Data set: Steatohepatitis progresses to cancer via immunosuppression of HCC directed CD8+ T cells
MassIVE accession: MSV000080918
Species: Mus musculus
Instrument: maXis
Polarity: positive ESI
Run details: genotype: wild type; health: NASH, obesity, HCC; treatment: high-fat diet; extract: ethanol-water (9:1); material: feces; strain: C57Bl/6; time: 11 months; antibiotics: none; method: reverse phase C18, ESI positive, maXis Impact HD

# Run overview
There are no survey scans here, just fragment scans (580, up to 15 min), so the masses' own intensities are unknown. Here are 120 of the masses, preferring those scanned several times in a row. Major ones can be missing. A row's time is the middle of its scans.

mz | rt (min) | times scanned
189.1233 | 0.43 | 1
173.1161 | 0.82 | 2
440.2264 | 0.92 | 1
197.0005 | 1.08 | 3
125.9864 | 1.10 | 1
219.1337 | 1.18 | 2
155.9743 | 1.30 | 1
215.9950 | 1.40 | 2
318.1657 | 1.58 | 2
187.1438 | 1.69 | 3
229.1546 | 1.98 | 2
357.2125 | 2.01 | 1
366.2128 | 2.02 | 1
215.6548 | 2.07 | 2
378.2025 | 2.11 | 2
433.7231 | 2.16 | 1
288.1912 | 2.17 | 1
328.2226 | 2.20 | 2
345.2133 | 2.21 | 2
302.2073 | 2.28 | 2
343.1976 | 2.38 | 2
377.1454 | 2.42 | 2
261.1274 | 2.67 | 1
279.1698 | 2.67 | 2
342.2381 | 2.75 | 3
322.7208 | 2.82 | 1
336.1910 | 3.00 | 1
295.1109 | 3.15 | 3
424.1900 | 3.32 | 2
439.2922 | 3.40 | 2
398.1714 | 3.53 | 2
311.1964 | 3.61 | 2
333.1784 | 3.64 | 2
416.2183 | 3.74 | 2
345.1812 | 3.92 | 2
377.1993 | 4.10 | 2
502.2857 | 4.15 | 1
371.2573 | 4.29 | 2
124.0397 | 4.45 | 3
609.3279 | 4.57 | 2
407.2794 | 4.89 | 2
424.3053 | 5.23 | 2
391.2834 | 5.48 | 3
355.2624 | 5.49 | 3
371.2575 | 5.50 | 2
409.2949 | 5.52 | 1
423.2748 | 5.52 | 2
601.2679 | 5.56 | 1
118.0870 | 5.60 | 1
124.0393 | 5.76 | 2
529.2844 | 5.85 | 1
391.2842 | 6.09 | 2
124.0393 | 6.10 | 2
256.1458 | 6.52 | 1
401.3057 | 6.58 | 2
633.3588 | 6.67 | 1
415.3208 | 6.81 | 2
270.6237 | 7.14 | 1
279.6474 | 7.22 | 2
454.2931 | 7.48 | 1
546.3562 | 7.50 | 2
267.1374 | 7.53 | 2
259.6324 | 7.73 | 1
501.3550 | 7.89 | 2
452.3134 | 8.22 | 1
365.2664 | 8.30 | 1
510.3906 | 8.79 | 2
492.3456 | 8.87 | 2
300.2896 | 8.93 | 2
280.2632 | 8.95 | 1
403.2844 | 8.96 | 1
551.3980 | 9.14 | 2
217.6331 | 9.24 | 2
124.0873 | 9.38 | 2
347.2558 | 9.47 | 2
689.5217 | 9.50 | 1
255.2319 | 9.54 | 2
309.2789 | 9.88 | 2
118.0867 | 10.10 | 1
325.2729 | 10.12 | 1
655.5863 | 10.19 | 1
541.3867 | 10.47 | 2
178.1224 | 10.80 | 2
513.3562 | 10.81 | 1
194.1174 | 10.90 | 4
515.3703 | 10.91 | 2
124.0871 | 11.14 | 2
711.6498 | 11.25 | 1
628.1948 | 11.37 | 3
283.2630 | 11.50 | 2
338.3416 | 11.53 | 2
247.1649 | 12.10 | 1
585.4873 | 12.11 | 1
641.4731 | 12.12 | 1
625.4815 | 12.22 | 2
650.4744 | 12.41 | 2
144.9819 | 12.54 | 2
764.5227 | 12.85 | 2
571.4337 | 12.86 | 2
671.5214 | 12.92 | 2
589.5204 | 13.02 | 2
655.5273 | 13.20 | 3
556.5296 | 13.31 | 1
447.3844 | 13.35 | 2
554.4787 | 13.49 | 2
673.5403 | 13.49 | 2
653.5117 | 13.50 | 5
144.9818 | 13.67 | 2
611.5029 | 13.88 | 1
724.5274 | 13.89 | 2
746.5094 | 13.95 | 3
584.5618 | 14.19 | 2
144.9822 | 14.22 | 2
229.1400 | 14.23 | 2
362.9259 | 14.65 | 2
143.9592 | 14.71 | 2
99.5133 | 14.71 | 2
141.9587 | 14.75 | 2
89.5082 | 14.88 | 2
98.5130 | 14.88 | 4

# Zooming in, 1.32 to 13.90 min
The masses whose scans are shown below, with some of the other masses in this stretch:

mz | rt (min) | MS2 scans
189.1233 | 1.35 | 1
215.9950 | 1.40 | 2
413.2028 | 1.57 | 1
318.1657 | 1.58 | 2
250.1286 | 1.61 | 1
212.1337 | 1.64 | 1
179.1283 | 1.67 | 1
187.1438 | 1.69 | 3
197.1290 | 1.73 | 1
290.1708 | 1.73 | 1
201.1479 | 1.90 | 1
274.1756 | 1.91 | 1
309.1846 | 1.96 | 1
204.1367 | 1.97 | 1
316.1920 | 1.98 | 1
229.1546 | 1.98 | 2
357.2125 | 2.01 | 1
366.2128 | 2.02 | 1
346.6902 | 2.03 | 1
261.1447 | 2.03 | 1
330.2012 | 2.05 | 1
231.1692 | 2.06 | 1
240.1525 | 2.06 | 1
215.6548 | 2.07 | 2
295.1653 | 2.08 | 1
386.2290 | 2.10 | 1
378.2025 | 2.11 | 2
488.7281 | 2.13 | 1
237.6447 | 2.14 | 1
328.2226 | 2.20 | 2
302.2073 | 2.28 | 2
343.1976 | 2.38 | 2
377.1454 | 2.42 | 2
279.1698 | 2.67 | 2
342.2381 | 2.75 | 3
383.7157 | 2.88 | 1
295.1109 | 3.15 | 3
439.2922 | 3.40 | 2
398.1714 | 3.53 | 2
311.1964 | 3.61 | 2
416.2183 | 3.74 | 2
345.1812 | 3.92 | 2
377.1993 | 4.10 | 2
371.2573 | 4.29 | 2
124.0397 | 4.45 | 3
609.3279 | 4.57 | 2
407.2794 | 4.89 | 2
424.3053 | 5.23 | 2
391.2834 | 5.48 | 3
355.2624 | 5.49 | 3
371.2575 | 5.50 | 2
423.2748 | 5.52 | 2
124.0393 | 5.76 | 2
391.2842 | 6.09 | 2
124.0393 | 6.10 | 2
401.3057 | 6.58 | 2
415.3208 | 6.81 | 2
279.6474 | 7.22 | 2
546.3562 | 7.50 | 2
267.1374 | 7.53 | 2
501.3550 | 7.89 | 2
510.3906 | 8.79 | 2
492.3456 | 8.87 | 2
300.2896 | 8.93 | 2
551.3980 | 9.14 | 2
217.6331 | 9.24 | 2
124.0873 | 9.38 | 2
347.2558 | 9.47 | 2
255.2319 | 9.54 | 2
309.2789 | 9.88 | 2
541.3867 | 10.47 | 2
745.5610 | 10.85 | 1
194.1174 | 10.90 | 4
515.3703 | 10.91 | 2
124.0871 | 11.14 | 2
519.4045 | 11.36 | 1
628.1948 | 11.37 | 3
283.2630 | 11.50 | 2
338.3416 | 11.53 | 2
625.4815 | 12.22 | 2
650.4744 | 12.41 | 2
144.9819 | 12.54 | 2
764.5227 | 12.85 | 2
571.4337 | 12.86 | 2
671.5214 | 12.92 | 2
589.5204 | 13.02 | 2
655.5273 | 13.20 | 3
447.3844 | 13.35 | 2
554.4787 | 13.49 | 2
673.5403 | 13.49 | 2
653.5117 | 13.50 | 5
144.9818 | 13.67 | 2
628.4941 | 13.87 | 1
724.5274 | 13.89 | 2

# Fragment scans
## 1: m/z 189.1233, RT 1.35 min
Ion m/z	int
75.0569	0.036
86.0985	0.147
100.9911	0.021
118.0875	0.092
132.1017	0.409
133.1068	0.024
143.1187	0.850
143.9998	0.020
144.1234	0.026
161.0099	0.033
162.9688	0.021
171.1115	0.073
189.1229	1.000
C8H17N2O3+; most likely C8H16N2O3 as [M+H]+. No structure assigned. (p = 0.91). Likely class: Carboxylic acids and derivatives. A better scan would help confirm this.
Peaks:
189.1229 C8H17N2O3+ (precursor)
143.1187 C7H15N2O+ loss of CH2O2
132.1017 C6H14NO2+ loss of C2H3NO
118.0875 C5H12NO2+ loss of C3H5NO
Chance of each structure for C8H16N2O3 [M+H]+:
30% Gly-Leu, CC(C)CC(NC(=O)CN)C(=O)O
16% Gly-Ile, CCC(C)C(NC(=O)CN)C(=O)O
3% 2-[(2-aminoacetyl)amino]-2-ethylbutanoic acid, CCC(CC)(NC(=O)CN)C(=O)O
51% other

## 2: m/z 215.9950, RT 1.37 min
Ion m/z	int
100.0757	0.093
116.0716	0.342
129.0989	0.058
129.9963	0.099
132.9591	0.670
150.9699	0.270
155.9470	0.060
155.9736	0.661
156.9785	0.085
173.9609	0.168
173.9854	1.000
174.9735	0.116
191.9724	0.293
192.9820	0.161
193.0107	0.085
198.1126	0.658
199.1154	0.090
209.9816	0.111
Reads as inorganic or metal-containing ion. A better scan would help confirm this. (p = 0.78)

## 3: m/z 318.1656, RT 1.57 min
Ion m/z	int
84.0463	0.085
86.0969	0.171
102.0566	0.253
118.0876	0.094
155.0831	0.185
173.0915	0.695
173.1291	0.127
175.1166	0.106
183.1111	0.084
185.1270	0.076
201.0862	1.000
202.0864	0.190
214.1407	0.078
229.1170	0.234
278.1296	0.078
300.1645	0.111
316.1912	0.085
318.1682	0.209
The ion is C13H24N3O6+. A better scan would help confirm this.

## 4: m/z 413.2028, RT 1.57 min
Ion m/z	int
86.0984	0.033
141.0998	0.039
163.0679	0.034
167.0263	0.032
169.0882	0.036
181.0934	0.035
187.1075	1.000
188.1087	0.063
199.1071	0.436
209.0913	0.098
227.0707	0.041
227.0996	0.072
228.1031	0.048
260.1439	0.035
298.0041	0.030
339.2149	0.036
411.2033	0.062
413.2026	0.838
C18H29N4O7+; most likely C18H28N4O7 as [M+H]+. No structure assigned. A better scan would help confirm this. (p = 0.91).
Peaks:
413.2026 C18H29N4O7+ (precursor)
227.0996 C5H15N4O6+
227.0707 C14H11O3+
187.1075 C8H15N2O3+
Chance of each structure for C18H28N4O7 [M+H]+:
15% CC(NC(=O)C1CCCN1C(=O)C(CCC(=O)O)NC(=O)C1CCCN1)C(=O)O (in silico)
85% other

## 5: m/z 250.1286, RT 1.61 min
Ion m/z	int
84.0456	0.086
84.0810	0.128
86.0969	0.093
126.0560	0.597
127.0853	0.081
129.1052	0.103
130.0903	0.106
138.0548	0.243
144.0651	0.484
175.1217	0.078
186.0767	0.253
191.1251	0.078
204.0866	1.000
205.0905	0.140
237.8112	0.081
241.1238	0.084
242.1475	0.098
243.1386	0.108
C10H20NO6+; most likely C10H19NO6 as [M+H]+. No structure assigned. A better scan would help confirm this. (p = 0.81).
Peaks:
204.0866 C8H14NO5+ loss of C2H6O
186.0767 C8H12NO4+
144.0651 C6H10NO3+
138.0548 C7H8NO2+
126.0560 C6H8NO2+
86.0969 C5H12N+
84.0810 C5H10N+
84.0456 C4H6NO+
Chance of each structure for C10H19NO6 [M+H]+:
17% CCOC1OC(CO)C(O)C(O)C1NC(C)=O
8% COC1OC(CO)C(O)C(OC)C1NC(C)=O
75% other

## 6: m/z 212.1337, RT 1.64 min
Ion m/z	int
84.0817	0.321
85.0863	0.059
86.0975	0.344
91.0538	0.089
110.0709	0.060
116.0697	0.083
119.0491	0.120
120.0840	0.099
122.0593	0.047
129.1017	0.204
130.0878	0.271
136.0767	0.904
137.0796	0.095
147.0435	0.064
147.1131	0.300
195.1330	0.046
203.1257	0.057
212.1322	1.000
Unknown.

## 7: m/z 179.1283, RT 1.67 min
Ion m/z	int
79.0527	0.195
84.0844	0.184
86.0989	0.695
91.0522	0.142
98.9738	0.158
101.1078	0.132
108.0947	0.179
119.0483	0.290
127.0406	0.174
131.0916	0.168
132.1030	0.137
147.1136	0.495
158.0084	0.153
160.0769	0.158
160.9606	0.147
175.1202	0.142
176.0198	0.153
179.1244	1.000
By mass alone: 147.1136 C6H15N2O2+, 132.1030 C6H14NO2+, 101.1078 C5H13N2+.

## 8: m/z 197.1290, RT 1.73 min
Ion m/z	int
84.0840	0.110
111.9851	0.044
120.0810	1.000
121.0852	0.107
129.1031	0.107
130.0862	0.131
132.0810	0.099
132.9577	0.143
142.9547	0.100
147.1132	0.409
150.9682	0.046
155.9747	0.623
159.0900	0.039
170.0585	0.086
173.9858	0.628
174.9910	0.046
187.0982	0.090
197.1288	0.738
C10H17N2O2+; most likely C10H16N2O2 as [M+H]+. No structure assigned. A better scan would help confirm this. (p = 0.81).
Peaks:
197.1288 C10H17N2O2+ (precursor)
147.1132 C6H15N2O2+ loss of C4H2
132.0810 C9H10N+
130.0862 C6H12NO2+ loss of C4H5N
129.1031 C6H13N2O+ loss of C4H4O
120.0810 C8H10N+ loss of C2H7NO2

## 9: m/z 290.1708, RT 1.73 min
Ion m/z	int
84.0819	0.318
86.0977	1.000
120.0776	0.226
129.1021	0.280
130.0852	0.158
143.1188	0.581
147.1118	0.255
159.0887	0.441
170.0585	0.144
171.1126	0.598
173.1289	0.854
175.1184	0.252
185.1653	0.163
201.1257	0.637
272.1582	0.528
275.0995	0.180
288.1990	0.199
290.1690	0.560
By mass alone: 143.1188 C7H15N2O+.

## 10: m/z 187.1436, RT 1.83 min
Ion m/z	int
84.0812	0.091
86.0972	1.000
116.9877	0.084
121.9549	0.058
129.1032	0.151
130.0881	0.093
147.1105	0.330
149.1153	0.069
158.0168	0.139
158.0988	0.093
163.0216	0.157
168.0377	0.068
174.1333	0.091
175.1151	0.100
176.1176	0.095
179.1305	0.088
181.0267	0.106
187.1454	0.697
Ion formula probably C9H19N2O2+. (p = 0.55). Likely class: Carboxylic acids and derivatives.
Peaks:
187.1454 C9H19N2O2+ (precursor)
129.1032 C6H13N2O+ loss of C3H6O
86.0972 C5H12N+
84.0812 C5H10N+

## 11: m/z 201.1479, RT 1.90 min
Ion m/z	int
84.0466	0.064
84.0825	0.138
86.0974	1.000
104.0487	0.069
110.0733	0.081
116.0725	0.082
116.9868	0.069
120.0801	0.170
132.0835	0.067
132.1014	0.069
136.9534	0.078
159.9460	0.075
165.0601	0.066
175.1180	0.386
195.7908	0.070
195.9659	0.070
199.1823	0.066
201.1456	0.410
Unknown.

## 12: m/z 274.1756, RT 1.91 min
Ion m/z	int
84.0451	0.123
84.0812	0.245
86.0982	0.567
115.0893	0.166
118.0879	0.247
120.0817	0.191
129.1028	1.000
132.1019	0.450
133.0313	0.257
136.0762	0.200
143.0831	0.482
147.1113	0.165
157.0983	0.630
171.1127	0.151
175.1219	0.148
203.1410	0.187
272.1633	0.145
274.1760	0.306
C12H24N3O4+; most likely C12H23N3O4 as [M+H]+. No structure assigned. A better scan would help confirm this. (p = 0.89).
Peaks:
274.1760 C12H24N3O4+ (precursor)
171.1127 C8H15N2O2+
157.0983 C7H13N2O2+
136.0762 C8H10NO+
132.1019 C6H14NO2+
129.1028 C6H13N2O+
120.0817 C8H10N+
84.0812 C5H10N+
84.0451 C4H6NO+
Chance of each structure for C12H23N3O4 [M+H]+:
31% Ala-Ala-Leu, CC(C)CC(NC(=O)C(C)NC(=O)C(C)N)C(=O)O
6% Ala-Ala-Ile, CCC(C)C(NC(=O)C(C)NC(=O)C(C)N)C(=O)O
63% other

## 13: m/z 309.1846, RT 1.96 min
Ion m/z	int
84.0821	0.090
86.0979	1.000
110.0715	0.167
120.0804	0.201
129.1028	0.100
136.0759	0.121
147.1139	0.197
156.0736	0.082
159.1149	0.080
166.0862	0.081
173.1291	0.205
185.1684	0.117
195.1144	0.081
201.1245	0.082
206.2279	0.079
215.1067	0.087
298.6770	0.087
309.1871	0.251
By mass alone: 173.1291 C8H17N2O2+, 129.1028 C6H13N2O+, 120.0804 C8H10N+, 110.0715 C5H8N3+. Commonly read as 120.0804 (phenylalanine immonium), 110.0715 (histidine immonium), though other structures fit.

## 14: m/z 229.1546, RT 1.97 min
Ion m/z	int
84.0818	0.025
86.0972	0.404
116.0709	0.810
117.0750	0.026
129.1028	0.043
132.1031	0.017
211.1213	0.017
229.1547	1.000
Tentatively H-Ile-Pro-OH, CCC(C)C(N)C(=O)N1CCCC1C(=O)O or a related isomer (C11H20N2O3, [M+H]+). (p = 0.51). Likely class: Carboxylic acids and derivatives.
Peaks:
229.1547 C11H21N2O3+ (precursor)
129.1028 C6H13N2O+
116.0709 C5H10NO2+
86.0972 C5H12N+
Chance of each structure for C11H20N2O3 [M+H]+:
18% H-Ile-Pro-OH, CCC(C)C(N)C(=O)N1CCCC1C(=O)O
14% Leucylproline, CC(C)CC(N)C(=O)N1CCCC1C(=O)O
68% other

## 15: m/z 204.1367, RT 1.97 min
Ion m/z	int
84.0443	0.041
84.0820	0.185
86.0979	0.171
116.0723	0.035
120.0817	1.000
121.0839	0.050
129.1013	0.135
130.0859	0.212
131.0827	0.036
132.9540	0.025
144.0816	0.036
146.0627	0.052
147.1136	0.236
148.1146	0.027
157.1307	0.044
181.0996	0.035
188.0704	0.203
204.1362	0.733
By mass alone: 147.1136 C6H15N2O2+.

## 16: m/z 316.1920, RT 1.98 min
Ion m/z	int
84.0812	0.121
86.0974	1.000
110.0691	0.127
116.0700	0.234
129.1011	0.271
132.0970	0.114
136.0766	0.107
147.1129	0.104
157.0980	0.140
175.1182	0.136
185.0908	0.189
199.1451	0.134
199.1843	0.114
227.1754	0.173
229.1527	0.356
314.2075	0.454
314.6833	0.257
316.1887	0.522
By mass alone: 136.0766 C8H10NO+, 86.0974 C5H12N+, 84.0812 C5H10N+. Commonly read as 86.0974 (leucine or isoleucine immonium), though other structures fit.

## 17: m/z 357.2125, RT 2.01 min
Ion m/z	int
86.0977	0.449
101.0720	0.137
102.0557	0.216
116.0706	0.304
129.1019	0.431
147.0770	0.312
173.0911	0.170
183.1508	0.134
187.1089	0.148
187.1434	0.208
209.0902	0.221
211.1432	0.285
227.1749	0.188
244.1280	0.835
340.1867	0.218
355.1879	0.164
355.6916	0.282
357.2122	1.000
Neutral losses: NH3 to 340.1867. By mass alone: 147.0770 C5H11N2O3+, 116.0706 C5H10NO2+, 102.0557 C4H8NO2+, 101.0720 C4H9N2O+.

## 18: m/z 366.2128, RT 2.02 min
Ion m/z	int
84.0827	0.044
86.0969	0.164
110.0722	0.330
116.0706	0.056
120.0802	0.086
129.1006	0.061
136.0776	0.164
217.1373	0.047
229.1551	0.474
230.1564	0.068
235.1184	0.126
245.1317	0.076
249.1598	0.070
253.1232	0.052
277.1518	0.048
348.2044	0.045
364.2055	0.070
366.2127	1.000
C17H28N5O4+; most likely C17H27N5O4 as [M+H]+. No structure assigned. (p = 0.90).
Peaks:
366.2127 C17H28N5O4+ (precursor)
348.2044 C17H26N5O3+ loss of H2O
249.1598 C14H21N2O2+
229.1551 C11H21N2O3+
120.0802 C8H10N+
116.0706 C5H10NO2+
110.0722 C5H8N3+
86.0969 C5H12N+
Chance of each structure for C17H27N5O4 [M+H]+:
14% CCC(C)C(NC(=O)C1CCCN1C(=O)C(N)Cc1cnc[nH]1)C(=O)O
12% CC(C)CC(NC(=O)C1CCCN1C(=O)C(N)Cc1cnc[nH]1)C(=O)O
74% other

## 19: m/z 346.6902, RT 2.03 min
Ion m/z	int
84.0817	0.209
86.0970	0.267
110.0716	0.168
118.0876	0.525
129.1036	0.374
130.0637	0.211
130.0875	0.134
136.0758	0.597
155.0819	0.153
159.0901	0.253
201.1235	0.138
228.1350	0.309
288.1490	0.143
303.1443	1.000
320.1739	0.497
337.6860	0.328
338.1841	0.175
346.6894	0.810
By mass alone: 110.0716 C5H8N3+, 86.0970 C5H12N+, 84.0817 C5H10N+. Commonly read as 110.0716 (histidine immonium), 86.0970 (leucine or isoleucine immonium), 84.0817 (lysine or pipecolate immonium), though other structures fit.

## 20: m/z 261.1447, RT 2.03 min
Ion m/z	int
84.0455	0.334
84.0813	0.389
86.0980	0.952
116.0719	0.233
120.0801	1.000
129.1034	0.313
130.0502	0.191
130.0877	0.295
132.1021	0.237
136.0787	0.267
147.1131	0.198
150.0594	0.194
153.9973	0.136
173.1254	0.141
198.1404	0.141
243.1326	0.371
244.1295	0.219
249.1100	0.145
Neutral losses: C5H7NO3 to 132.1021, C5H8O4 to 129.1034. By mass alone: 147.1131 C6H15N2O2+, 130.0502 C5H8NO3+, 129.1034 C6H13N2O+, 84.0813 C5H10N+. Commonly read as 84.0813 (lysine or pipecolate immonium), though other structures fit.

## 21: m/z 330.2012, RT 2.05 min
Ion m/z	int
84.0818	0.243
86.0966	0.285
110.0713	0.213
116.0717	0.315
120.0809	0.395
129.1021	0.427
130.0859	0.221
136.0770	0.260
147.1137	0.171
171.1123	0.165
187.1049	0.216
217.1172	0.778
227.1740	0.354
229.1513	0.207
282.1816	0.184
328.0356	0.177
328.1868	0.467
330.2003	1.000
By mass alone: 120.0809 C8H10N+, 116.0717 C5H10NO2+, 110.0713 C5H8N3+, 86.0966 C5H12N+, 84.0818 C5H10N+. Commonly read as 120.0809 (phenylalanine immonium), 110.0713 (histidine immonium), 86.0966 (leucine or isoleucine immonium), though other structures fit.

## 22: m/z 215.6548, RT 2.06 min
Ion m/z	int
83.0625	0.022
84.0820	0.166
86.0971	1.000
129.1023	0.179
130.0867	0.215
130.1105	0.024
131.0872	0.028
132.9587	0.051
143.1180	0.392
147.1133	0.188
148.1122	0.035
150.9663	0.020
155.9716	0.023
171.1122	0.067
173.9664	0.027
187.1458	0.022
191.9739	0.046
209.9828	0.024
Unassigned.

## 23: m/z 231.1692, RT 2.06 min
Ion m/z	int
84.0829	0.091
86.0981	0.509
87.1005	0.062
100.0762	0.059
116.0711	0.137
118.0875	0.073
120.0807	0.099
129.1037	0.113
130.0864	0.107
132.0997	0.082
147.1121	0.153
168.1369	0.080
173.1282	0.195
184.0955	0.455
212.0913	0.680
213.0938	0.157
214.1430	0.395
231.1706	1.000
Ion formula probably C11H23N2O3+. A better scan would help confirm this.

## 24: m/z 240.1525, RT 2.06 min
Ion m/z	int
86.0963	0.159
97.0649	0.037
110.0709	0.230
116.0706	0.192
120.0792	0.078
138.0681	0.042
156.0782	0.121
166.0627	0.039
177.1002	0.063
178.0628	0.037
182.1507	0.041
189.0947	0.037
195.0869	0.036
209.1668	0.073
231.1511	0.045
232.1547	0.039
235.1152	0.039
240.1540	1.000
By mass alone: 110.0709 C5H8N3+, 86.0963 C5H12N+. Commonly read as 110.0709 (histidine immonium), 86.0963 (leucine or isoleucine immonium), though other structures fit.

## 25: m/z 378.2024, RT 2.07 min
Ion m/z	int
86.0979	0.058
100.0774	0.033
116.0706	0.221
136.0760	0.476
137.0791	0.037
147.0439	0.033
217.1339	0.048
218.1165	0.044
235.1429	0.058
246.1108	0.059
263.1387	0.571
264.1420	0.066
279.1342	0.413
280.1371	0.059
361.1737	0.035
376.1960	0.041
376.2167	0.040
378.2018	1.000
Tentatively Val-Tyr-Pro, CC(C)C(N)C(=O)NC(Cc1ccc(O)cc1)C(=O)N1CCCC1C(=O)O or a related isomer (C19H27N3O5, [M+H]+). (p = 0.52). Likely class: Carboxylic acids and derivatives.
Peaks:
378.2018 C19H28N3O5+ (precursor)
279.1342 C14H19N2O4+ loss of C5H9NO
263.1387 C14H19N2O3+
217.1339 C13H17N2O+
147.0439 C9H7O2+
136.0760 C8H10NO+
116.0706 C5H10NO2+
Chance of each structure for C19H27N3O5 [M+H]+:
13% Val-Tyr-Pro, CC(C)C(N)C(=O)NC(Cc1ccc(O)cc1)C(=O)N1CCCC1C(=O)O
11% NCCCCC(=O)NC(Cc1ccc(O)cc1)C(=O)N1CCCC1C(=O)O (in silico)
7% Tyr-Val-Pro, CC(C)C(NC(=O)C(N)Cc1ccc(O)cc1)C(=O)N1CCCC1C(=O)O
69% other

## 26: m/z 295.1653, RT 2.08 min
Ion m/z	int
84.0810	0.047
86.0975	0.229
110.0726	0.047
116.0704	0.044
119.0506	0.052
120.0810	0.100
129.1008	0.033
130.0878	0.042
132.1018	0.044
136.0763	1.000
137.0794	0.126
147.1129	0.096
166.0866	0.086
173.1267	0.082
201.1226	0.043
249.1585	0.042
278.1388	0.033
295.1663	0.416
C15H23N2O4+; most likely C15H22N2O4 as [M+H]+. No structure assigned. (p = 0.94). Likely class: Carboxylic acids and derivatives.
Peaks:
295.1663 C15H23N2O4+ (precursor)
166.0866 C9H12NO2+
147.1129 C6H15N2O2+
136.0763 C8H10NO+
132.1018 C6H14NO2+
120.0810 C8H10N+
116.0704 C5H10NO2+
86.0975 C5H12N+
84.0810 C5H10N+
Chance of each structure for C15H22N2O4 [M+H]+:
14% H-Tyr-Ile-OH, CCC(C)C(NC(=O)C(N)Cc1ccc(O)cc1)C(=O)O
13% H-Tyr-Leu-OH, CC(C)CC(NC(=O)C(N)Cc1ccc(O)cc1)C(=O)O
73% other

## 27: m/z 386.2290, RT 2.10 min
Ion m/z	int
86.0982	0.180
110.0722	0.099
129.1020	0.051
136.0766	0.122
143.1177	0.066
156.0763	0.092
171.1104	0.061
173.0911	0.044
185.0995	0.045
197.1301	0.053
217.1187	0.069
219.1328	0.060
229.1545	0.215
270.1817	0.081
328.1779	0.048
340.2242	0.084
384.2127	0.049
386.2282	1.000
Ion formula probably C18H32N3O6+. A better scan would help confirm this. (p = 0.80).
Peaks:
386.2282 C18H32N3O6+ (precursor)
340.2242 C17H30N3O4+ loss of CH2O2
328.1779 C16H26NO6+ loss of C2H6N2
270.1817 C13H24N3O3+
229.1545 C11H21N2O3+
217.1187 C9H17N2O4+
197.1301 C10H17N2O2+
156.0763 C6H10N3O2+
143.1177 C7H15N2O+
136.0766 C8H10NO+
129.1020 C6H13N2O+
110.0722 C5H8N3+

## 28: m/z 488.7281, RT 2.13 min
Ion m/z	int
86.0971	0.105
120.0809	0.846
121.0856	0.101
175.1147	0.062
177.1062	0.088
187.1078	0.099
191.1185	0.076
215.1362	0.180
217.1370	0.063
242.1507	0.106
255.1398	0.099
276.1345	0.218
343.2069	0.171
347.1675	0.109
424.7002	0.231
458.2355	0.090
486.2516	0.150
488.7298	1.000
By mass alone: 120.0809 C8H10N+, 86.0971 C5H12N+. Commonly read as 120.0809 (phenylalanine immonium), though other structures fit.

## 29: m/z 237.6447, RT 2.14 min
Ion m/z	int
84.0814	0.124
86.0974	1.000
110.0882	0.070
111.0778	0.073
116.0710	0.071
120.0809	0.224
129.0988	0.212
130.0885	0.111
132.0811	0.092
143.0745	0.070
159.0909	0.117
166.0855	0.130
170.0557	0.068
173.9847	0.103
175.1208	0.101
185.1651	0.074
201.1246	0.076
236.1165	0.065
No annotation.

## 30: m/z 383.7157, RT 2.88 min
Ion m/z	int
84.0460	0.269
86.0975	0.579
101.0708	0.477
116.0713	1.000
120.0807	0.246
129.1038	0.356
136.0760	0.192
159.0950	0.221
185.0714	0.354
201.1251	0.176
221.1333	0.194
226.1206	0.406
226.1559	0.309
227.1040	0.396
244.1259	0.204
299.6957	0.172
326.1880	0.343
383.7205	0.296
By mass alone: 136.0760 C8H10NO+, 120.0807 C8H10N+, 116.0713 C5H10NO2+, 101.0708 C4H9N2O+. Commonly read as 136.0760 (tyrosine immonium), 120.0807 (phenylalanine immonium), though other structures fit.

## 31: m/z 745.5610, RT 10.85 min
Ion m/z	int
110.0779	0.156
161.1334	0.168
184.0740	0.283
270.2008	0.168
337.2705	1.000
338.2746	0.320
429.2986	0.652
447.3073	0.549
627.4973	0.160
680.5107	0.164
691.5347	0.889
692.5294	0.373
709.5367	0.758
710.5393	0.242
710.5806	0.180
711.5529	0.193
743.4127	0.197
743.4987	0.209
By mass alone: 161.1334 C12H17+.

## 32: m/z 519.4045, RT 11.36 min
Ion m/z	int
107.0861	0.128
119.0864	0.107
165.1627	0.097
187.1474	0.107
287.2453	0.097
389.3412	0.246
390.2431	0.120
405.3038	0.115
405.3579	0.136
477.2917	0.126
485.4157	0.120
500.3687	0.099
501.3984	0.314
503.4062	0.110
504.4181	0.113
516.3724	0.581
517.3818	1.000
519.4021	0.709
By mass alone: 119.0864 C9H11+, 107.0861 C8H11+.

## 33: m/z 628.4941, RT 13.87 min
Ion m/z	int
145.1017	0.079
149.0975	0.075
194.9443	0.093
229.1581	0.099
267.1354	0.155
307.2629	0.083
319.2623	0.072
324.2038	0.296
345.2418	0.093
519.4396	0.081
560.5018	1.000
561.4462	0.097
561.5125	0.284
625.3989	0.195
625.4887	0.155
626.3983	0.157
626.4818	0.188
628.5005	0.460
By mass alone: 145.1017 C11H13+.

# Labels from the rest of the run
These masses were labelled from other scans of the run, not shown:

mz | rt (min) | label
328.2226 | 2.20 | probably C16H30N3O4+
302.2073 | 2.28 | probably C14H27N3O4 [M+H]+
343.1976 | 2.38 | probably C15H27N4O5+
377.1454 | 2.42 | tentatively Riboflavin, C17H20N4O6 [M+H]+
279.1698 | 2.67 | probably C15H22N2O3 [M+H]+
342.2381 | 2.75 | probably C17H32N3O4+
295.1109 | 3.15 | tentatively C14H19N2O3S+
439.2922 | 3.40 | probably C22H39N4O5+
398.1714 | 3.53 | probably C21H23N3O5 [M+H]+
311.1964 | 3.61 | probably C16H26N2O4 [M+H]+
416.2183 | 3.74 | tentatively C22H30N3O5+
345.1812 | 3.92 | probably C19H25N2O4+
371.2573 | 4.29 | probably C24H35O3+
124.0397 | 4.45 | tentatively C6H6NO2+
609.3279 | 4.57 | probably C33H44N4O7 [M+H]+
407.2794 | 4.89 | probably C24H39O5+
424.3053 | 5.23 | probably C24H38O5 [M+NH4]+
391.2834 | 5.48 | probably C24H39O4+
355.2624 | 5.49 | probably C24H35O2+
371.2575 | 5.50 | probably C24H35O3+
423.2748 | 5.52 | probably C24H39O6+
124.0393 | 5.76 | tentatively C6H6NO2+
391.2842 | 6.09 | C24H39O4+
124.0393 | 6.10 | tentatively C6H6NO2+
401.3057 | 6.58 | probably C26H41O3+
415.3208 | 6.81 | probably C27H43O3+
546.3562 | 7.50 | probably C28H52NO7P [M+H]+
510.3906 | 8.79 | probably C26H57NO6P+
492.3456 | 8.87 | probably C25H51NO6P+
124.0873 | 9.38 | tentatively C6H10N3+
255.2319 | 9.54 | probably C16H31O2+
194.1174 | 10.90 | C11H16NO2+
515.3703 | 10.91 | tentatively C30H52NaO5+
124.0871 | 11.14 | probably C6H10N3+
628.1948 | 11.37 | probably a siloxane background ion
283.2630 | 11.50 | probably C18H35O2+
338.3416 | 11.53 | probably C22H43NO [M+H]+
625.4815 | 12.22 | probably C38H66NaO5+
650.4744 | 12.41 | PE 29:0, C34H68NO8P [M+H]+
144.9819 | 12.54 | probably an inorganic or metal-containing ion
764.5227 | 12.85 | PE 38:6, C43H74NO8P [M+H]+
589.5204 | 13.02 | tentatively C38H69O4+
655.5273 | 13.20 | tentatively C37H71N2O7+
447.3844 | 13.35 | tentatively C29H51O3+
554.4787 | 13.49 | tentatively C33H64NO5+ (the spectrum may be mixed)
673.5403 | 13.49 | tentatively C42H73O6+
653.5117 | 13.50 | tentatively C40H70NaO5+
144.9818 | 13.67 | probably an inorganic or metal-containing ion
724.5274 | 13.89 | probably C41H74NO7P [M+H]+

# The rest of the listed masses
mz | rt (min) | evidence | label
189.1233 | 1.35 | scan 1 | probably C8H16N2O3 [M+H]+
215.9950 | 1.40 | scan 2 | probably an inorganic or metal-containing ion
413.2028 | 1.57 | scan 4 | probably C18H28N4O7 [M+H]+
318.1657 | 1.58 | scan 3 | probably C13H24N3O6+
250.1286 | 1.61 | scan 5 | probably C10H19NO6 [M+H]+
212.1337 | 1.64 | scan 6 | unknown
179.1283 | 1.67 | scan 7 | unknown
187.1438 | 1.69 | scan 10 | tentatively C9H19N2O2+
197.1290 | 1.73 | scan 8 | probably C10H16N2O2 [M+H]+
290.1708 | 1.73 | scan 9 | unknown
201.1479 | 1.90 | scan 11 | unknown
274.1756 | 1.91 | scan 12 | probably C12H23N3O4 [M+H]+
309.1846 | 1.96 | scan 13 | unknown
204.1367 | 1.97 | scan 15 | unknown
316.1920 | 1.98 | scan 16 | unknown
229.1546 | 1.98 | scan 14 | tentatively H-Ile-Pro-OH or an isomer, C11H20N2O3 [M+H]+
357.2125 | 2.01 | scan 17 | unknown
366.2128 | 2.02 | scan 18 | probably C17H27N5O4 [M+H]+
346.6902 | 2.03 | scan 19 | unknown
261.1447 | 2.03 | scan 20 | unknown
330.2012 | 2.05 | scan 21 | unknown
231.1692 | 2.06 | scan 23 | tentatively C11H23N2O3+
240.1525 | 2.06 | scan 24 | unknown
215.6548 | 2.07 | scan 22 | unknown
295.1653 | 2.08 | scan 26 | probably C15H22N2O4 [M+H]+
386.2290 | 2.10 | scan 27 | tentatively C18H32N3O6+
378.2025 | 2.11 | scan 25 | tentatively Val-Tyr-Pro or an isomer, C19H27N3O5 [M+H]+
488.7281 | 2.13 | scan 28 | unknown
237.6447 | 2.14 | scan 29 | unknown
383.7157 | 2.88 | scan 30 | unknown
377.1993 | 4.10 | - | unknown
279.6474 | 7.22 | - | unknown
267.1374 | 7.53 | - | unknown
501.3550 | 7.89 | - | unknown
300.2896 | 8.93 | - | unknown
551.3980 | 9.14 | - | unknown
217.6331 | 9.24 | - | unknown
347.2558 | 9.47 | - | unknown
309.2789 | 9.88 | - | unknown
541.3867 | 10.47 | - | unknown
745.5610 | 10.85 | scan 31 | unknown
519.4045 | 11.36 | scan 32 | unknown
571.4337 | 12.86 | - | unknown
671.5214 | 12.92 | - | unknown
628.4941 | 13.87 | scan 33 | unknown